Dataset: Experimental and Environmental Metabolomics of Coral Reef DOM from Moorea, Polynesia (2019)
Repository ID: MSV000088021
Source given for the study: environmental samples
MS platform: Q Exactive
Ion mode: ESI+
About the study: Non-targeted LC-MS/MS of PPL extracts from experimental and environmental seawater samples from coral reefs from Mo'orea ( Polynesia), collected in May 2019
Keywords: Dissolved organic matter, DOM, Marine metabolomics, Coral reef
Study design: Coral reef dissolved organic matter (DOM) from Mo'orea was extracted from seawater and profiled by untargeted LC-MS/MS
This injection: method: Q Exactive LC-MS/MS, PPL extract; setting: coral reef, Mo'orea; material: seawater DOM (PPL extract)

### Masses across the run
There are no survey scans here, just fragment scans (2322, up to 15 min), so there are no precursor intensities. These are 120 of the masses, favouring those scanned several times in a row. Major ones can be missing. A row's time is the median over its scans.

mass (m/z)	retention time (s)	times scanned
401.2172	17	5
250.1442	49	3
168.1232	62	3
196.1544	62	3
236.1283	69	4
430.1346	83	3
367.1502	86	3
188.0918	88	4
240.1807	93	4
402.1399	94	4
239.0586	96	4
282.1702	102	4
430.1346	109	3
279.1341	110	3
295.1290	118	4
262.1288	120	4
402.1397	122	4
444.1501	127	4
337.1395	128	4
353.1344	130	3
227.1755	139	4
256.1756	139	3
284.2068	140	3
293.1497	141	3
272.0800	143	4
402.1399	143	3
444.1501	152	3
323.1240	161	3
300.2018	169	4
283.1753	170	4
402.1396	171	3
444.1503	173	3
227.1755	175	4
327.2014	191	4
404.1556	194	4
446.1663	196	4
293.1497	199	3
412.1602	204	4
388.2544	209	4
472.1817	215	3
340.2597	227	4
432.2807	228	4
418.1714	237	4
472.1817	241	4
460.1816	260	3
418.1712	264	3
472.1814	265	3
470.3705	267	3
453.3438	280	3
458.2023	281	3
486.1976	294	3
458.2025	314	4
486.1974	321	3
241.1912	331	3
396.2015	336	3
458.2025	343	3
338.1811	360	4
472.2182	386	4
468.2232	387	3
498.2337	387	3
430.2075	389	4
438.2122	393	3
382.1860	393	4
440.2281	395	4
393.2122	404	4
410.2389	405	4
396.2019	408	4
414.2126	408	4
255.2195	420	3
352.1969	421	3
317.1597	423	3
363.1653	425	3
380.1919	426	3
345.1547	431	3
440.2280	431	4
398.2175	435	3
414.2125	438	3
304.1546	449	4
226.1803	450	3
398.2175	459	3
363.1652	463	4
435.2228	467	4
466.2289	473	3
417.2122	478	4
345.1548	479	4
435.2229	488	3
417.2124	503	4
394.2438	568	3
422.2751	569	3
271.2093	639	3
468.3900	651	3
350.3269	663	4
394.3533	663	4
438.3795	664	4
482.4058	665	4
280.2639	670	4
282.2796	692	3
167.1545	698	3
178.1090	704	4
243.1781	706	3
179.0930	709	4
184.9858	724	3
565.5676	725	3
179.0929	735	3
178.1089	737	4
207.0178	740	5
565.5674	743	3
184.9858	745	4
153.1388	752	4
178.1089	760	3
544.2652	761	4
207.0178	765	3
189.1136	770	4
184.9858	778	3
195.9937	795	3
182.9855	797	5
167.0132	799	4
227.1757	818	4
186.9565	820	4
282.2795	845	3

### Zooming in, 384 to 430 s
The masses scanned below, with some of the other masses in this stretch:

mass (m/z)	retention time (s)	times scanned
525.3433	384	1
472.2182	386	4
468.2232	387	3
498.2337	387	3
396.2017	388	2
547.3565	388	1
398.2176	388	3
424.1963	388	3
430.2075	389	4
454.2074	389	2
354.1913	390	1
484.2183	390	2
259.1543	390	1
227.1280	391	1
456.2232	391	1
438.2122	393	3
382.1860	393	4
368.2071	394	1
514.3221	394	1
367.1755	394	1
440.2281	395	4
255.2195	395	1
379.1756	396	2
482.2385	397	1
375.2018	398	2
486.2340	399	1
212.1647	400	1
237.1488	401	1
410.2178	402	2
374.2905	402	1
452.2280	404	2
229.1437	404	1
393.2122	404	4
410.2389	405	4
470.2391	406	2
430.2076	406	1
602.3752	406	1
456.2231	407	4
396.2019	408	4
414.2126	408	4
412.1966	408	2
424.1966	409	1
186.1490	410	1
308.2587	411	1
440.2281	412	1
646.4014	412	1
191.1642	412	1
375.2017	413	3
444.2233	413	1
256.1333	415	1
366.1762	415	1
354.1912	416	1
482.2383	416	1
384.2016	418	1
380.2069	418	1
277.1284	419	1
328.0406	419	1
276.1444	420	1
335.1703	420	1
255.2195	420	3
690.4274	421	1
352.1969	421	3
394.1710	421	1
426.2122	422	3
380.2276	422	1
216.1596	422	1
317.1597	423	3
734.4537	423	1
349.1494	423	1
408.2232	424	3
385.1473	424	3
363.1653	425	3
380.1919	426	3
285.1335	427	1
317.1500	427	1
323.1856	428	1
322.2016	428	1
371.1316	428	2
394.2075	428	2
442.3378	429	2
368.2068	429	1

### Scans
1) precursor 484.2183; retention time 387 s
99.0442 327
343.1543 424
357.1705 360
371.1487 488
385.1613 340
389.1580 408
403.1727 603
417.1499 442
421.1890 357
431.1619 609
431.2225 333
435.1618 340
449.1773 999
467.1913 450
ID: Mass differences fit NH3 to 467.1913. C23H34NO10+; most likely C23H30O10 as [M+NH4]+. No structure assigned. This scan alone may not settle the call. Confidence 0.91.

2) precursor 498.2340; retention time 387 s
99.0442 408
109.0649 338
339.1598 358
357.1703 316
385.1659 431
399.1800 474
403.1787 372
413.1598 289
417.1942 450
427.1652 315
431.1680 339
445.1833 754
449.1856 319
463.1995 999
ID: C24H36NO10+; most likely C24H32O10 as [M+NH4]+. No structure assigned. Confidence 0.97.

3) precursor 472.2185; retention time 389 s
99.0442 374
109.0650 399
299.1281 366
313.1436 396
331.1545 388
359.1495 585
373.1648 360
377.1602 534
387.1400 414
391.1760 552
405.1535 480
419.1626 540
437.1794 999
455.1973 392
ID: C22H34NO10+; most likely C22H30O10 as [M+NH4]+. No structure assigned. Confidence 0.95.

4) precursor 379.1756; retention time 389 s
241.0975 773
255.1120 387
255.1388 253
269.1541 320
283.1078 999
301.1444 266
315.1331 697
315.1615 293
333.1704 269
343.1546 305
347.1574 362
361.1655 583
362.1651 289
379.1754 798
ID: Mass differences fit H2O to 361.1655, 2 H2O to 343.1546, CH2O2 to 333.1704. C20H27O7+; most likely C20H26O7 as [M+H]+. No structure assigned. Confidence 0.97.

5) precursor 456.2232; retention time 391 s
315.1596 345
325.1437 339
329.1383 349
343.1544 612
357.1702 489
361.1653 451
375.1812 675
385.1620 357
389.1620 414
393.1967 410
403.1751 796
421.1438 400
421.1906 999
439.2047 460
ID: C22H34NO9+; most likely C22H30O9 as [M+NH4]+. No structure assigned. Confidence 0.97.

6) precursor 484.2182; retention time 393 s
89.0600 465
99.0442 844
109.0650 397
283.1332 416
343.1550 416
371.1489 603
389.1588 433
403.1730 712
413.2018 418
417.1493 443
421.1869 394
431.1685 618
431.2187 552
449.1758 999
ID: C23H34NO10+; most likely C23H30O10 as [M+NH4]+. No structure assigned. Confidence 0.95.

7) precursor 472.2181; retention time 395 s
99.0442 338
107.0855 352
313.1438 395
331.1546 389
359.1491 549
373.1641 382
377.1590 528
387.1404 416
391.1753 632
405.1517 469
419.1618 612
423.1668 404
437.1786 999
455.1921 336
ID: Mass differences fit NH3 to 455.1921. Ion formula C22H34NO10+; adduct and structure open. Confidence 0.99.

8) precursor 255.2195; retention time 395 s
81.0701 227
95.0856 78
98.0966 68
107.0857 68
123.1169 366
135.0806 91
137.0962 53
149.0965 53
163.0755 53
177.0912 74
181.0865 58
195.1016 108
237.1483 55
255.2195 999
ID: Small ions: 98.0966 C6H12N+. No formula scored well. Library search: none.

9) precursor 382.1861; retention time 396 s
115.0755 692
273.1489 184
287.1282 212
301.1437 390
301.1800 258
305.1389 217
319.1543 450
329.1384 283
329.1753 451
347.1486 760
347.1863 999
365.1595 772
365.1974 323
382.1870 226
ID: Mass differences fit NH3 to 365.1595, H2O + NH3 to 347.1486. C19H28NO7+; most likely C19H24O7 as [M+NH4]+. No structure assigned. Confidence 0.93.

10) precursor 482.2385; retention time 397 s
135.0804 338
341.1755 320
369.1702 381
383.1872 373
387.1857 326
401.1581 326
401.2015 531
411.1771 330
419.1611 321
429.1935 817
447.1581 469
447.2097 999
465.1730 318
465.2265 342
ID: C24H36NO9+; most likely C24H32O9 as [M+NH4]+. No structure assigned. This scan alone may not settle the call. Confidence 0.91.

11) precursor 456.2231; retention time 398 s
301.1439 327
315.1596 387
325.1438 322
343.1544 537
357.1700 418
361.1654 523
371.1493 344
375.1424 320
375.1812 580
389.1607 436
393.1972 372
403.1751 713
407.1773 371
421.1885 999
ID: C22H34NO9+; most likely C22H30O9 as [M+NH4]+. No structure assigned. Confidence 0.97.

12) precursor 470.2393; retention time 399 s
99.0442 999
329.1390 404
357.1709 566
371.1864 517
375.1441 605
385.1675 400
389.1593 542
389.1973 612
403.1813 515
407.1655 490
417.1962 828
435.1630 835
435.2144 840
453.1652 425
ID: C23H36NO9+; most likely C23H32O9 as [M+NH4]+. No structure assigned. Confidence 0.87.

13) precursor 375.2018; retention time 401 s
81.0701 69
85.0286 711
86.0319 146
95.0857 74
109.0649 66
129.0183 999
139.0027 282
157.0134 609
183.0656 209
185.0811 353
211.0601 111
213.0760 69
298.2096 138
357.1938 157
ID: C18H31O8+; most likely C18H30O8 as [M+H]+. No structure assigned. Confidence 0.90. Class: Carboxylic acids and derivatives.

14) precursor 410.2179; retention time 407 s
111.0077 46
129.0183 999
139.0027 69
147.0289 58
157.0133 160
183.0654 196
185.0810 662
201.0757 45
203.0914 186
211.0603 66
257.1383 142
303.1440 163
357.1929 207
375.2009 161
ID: Tentative composition C21H32NO7+. Another ion of the same compound would help confirm this. Confidence 0.84.

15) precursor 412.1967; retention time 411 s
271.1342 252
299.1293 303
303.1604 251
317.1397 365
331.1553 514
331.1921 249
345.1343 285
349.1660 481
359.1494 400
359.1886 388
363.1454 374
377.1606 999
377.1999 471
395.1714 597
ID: C20H30NO8+; most likely C20H26O8 as [M+NH4]+. No structure assigned. Confidence 0.95.

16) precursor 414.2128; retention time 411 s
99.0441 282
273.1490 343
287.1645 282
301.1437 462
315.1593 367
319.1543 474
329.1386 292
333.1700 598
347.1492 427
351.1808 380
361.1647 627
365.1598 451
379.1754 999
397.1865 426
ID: C20H32NO8+; most likely C20H28O8 as [M+NH4]+. No structure assigned. Confidence 0.97.

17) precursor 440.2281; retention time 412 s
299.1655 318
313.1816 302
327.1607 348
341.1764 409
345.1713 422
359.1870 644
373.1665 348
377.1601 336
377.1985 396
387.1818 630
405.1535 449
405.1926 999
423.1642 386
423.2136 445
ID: C22H34NO8+; most likely C22H30O8 as [M+NH4]+. No structure assigned. Confidence 0.98.

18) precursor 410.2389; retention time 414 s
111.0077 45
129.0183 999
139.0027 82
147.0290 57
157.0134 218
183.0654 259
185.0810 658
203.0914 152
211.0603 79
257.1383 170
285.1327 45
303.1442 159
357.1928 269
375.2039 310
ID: C18H36NO9+; most likely C18H32O9 as [M+NH4]+. No structure assigned. Confidence 1.00. Class: Carboxylic acids and derivatives.

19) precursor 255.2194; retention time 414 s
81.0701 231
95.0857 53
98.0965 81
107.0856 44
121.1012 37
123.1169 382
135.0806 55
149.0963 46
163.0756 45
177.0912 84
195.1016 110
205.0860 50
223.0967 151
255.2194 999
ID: Small ions: 98.0965 C6H12N+. No formula scored well. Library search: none.

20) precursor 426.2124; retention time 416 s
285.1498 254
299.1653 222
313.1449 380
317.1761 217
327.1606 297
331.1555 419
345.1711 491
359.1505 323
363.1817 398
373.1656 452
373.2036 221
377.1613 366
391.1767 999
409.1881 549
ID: C21H32NO8+; most likely C21H28O8 as [M+NH4]+. No structure assigned. Confidence 0.96.

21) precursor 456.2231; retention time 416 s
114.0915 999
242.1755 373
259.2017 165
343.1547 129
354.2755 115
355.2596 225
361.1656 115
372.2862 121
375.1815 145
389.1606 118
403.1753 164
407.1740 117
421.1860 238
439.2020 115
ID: Ion formula C22H34NO9+; adduct and structure open. Confidence 0.99.

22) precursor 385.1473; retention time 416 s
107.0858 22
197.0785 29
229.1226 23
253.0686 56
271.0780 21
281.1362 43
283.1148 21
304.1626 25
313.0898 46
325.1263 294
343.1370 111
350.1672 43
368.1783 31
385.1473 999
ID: C16H26NaO9+; most likely C16H26O9 as [M+Na]+. No structure assigned. Confidence 0.97. Class: Carboxylic acids and derivatives.

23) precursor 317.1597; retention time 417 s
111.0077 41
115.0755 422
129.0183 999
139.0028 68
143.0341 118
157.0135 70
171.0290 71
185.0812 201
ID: Tentative composition C15H25O7+. Confidence 0.85.

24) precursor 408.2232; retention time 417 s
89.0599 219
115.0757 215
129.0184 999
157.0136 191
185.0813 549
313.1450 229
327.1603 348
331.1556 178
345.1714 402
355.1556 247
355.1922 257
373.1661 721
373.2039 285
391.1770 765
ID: C18H34NO9+; most likely C18H30O9 as [M+NH4]+. No structure assigned. Some main peaks are unassigned, so the spectrum may be mixed.

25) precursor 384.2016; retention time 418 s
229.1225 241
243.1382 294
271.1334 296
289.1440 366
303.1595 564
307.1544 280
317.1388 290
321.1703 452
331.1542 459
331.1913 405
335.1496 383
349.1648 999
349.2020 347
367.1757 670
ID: C19H30NO7+; most likely C19H26O7 as [M+NH4]+. No structure assigned. Confidence 0.96.

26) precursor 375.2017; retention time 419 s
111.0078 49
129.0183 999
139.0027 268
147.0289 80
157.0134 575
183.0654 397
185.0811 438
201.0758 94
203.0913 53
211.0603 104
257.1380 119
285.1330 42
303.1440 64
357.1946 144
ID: C18H31O8+; most likely C18H30O8 as [M+H]+. No structure assigned. Confidence 0.90. Class: Carboxylic acids and derivatives.

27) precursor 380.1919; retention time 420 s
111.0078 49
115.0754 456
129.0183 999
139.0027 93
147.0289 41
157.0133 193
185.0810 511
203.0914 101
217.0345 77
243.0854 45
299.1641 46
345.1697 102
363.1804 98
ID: Comes out with scan 22, and the two masses fit one molecule, C16H26O9, as [M+Na]+ there and [M+NH4]+ here. [M+NH4]+ of C16H26O9; a weak lead is CCCCOC(=O)COC(=O)CC(O)(CC(=O)OCC)C(=O)OCC or something close to it. Confidence 0.50. Class: Carboxylic acids and derivatives.

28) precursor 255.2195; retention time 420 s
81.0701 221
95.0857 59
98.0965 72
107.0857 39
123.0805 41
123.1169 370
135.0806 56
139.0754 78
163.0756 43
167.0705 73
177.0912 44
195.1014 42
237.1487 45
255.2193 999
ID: Small ions: 98.0965 C6H12N+. No formula scored well. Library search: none.

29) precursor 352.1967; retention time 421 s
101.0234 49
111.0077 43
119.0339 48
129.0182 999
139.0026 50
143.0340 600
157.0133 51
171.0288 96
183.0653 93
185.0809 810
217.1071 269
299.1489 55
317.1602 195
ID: C15H30NO8+; most likely C15H26O8 as [M+NH4]+. No structure assigned. Confidence 1.00. Class: Carboxylic acids and derivatives.

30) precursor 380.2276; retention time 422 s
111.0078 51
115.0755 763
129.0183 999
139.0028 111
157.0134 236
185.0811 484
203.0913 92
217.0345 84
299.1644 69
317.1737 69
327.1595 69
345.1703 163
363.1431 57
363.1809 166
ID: C17H34NO8+; most likely C17H30O8 as [M+NH4]+. No structure assigned. Confidence 0.96.

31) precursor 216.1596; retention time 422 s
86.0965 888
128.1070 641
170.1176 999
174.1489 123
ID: Best structure, with high confidence: Ethyl 3-(N-butylacetamido)propionate, CCCCN(CCC(=O)OCC)C(C)=O (C11H21NO3, [M+H]+). Confidence 0.96. Class: Carboxylic acids and derivatives.
Structure candidates for C11H21NO3 [M+H]+, most likely first: Ethyl 3-(N-butylacetamido)propionate, CCCCN(CCC(=O)OCC)C(C)=O 96% | something else 4%

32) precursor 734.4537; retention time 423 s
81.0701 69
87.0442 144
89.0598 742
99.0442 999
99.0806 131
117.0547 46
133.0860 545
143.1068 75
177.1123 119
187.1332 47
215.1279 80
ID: C33H68NO16+; most likely C33H64O16 as [M+NH4]+. No structure assigned. Confidence 0.97.

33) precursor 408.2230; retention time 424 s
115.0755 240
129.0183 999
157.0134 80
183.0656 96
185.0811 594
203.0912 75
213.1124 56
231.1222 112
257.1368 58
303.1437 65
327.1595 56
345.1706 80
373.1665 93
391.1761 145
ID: C18H34NO9+; most likely C18H30O9 as [M+NH4]+. No structure assigned. Confidence 0.98.

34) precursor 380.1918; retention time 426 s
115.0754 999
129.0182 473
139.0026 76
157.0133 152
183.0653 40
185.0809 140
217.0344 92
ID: Appears at about the same time as scan 22, and together they fit one molecule, C16H26O9, as [M+Na]+ there and [M+NH4]+ here. The ion is then C16H30NO9+.

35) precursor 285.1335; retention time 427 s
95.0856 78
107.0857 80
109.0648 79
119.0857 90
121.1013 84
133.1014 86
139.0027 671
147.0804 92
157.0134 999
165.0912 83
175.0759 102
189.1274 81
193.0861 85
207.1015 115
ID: Ion formula C14H21O6+; adduct and structure open. Confidence 0.99.

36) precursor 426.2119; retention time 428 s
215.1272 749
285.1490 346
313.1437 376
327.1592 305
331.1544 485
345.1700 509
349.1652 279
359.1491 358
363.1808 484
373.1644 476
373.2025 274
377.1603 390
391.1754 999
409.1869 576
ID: C21H32NO8+; most likely C21H28O8 as [M+NH4]+. No structure assigned. Confidence 0.96.

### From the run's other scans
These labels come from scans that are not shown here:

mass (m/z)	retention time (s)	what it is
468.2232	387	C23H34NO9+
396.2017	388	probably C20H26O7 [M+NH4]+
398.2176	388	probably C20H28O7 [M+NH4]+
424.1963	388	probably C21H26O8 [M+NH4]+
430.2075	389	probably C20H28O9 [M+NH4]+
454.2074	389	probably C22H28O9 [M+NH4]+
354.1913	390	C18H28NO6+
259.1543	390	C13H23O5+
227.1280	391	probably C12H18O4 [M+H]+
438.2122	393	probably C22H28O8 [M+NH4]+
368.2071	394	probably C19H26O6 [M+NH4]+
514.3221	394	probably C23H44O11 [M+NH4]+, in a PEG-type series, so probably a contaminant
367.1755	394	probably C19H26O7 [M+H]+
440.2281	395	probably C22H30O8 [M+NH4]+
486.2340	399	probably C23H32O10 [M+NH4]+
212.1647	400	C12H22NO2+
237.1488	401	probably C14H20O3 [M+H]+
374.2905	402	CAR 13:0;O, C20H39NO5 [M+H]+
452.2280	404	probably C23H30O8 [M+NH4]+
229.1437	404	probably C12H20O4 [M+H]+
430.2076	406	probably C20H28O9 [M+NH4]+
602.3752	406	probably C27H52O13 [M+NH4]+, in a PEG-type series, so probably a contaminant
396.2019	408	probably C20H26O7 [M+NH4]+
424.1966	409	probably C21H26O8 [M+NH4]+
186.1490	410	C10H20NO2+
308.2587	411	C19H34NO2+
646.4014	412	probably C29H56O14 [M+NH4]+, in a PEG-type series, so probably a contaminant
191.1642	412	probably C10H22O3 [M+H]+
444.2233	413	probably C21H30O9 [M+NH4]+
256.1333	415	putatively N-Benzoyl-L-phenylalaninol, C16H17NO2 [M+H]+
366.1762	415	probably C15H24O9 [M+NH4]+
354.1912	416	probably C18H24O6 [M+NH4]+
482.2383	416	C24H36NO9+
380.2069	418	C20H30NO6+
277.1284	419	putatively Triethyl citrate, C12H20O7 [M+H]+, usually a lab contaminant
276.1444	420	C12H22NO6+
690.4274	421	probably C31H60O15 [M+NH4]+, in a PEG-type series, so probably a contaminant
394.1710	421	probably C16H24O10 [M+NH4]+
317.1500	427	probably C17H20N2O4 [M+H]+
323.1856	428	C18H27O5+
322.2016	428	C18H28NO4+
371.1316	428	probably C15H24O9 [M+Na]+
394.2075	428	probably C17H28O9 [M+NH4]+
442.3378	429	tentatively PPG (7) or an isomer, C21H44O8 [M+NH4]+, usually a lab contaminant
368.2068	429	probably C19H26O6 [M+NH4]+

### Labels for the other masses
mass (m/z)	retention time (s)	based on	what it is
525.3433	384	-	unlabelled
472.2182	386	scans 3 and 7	probably C22H30O10 [M+NH4]+
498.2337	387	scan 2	probably C24H32O10 [M+NH4]+
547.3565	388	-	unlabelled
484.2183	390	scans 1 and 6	probably C23H30O10 [M+NH4]+
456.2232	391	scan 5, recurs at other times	probably C22H30O9 [M+NH4]+ (perhaps background, or a peak's tail)
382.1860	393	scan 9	probably C19H24O7 [M+NH4]+
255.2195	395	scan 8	unlabelled
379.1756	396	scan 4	probably C20H26O7 [M+H]+
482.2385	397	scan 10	probably C24H32O9 [M+NH4]+
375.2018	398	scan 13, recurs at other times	probably C18H30O8 [M+H]+ (perhaps background, or a peak's tail)
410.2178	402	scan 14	tentatively C21H32NO7+
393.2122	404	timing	probably [M+H]+ of the molecule that gives 410.2389 (C18H32O9)
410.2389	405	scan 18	probably C18H32O9 [M+NH4]+
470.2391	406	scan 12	probably C23H32O9 [M+NH4]+
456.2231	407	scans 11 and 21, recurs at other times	probably C22H30O9 [M+NH4]+ (perhaps background, or a peak's tail)
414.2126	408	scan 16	probably C20H28O8 [M+NH4]+
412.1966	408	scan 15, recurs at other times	probably C20H26O8 [M+NH4]+ (perhaps background, or a peak's tail)
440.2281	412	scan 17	probably C22H30O8 [M+NH4]+
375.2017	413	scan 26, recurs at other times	probably C18H30O8 [M+H]+ (perhaps background, or a peak's tail)
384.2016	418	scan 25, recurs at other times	probably C19H26O7 [M+NH4]+ (perhaps background, or a peak's tail)
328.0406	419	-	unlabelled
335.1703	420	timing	probably [M+H]+ of the molecule that gives 352.1969 (C15H26O8)
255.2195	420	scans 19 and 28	unlabelled
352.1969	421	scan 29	probably C15H26O8 [M+NH4]+
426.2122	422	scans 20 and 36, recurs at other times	probably C21H28O8 [M+NH4]+ (perhaps background, or a peak's tail)
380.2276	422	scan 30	probably C17H30O8 [M+NH4]+
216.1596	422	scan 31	Ethyl 3-(N-butylacetamido)propionate, C11H21NO3 [M+H]+
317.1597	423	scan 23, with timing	probably [M+H-H2O]+ of the molecule that gives 352.1969 (C15H26O8)
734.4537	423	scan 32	probably C33H64O16 [M+NH4]+, in a PEG-type series, so probably a contaminant
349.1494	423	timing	probably [M+H]+ of the molecule that gives 371.1316 (C15H24O9)
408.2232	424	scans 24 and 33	probably C18H30O9 [M+NH4]+ (the spectrum may be mixed)
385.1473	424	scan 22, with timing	probably [M+Na]+ of the molecule that gives 380.1919 (tentatively CCCCOC(=O)COC(=O)CC(O)(CC(=O)OCC)C(=O)OCC or an isomer), usually a lab contaminant
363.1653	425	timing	probably [M+H]+ of the molecule that gives 380.1919 (tentatively CCCCOC(=O)COC(=O)CC(O)(CC(=O)OCC)C(=O)OCC or an isomer), usually a lab contaminant
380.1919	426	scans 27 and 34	tentatively CCCCOC(=O)COC(=O)CC(O)(CC(=O)OCC)C(=O)OCC or an isomer, C16H26O9 [M+NH4]+, usually a lab contaminant
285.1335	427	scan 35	C14H21O6+

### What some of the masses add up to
- At 405 s, 2 masses probably come from one molecule, C18H32O9: 410.2389 [M+NH4]+ and 393.2122 [M+H]+.
- At 421 s, 3 masses probably come from one molecule, C15H26O8: 352.1969 [M+NH4]+, 335.1703 [M+H]+ and 317.1597 [M+H-H2O]+.
- At 426 s, 3 masses probably come from one molecule, tentatively CCCCOC(=O)COC(=O)CC(O)(CC(=O)OCC)C(=O)OCC or an isomer (C16H26O9), usually a lab contaminant: 380.1919 [M+NH4]+, 363.1653 [M+H]+ and 385.1473 [M+Na]+.
- At 428 s, 2 masses probably come from one molecule, C15H24O9: 371.1316 [M+Na]+ and 349.1494 [M+H]+.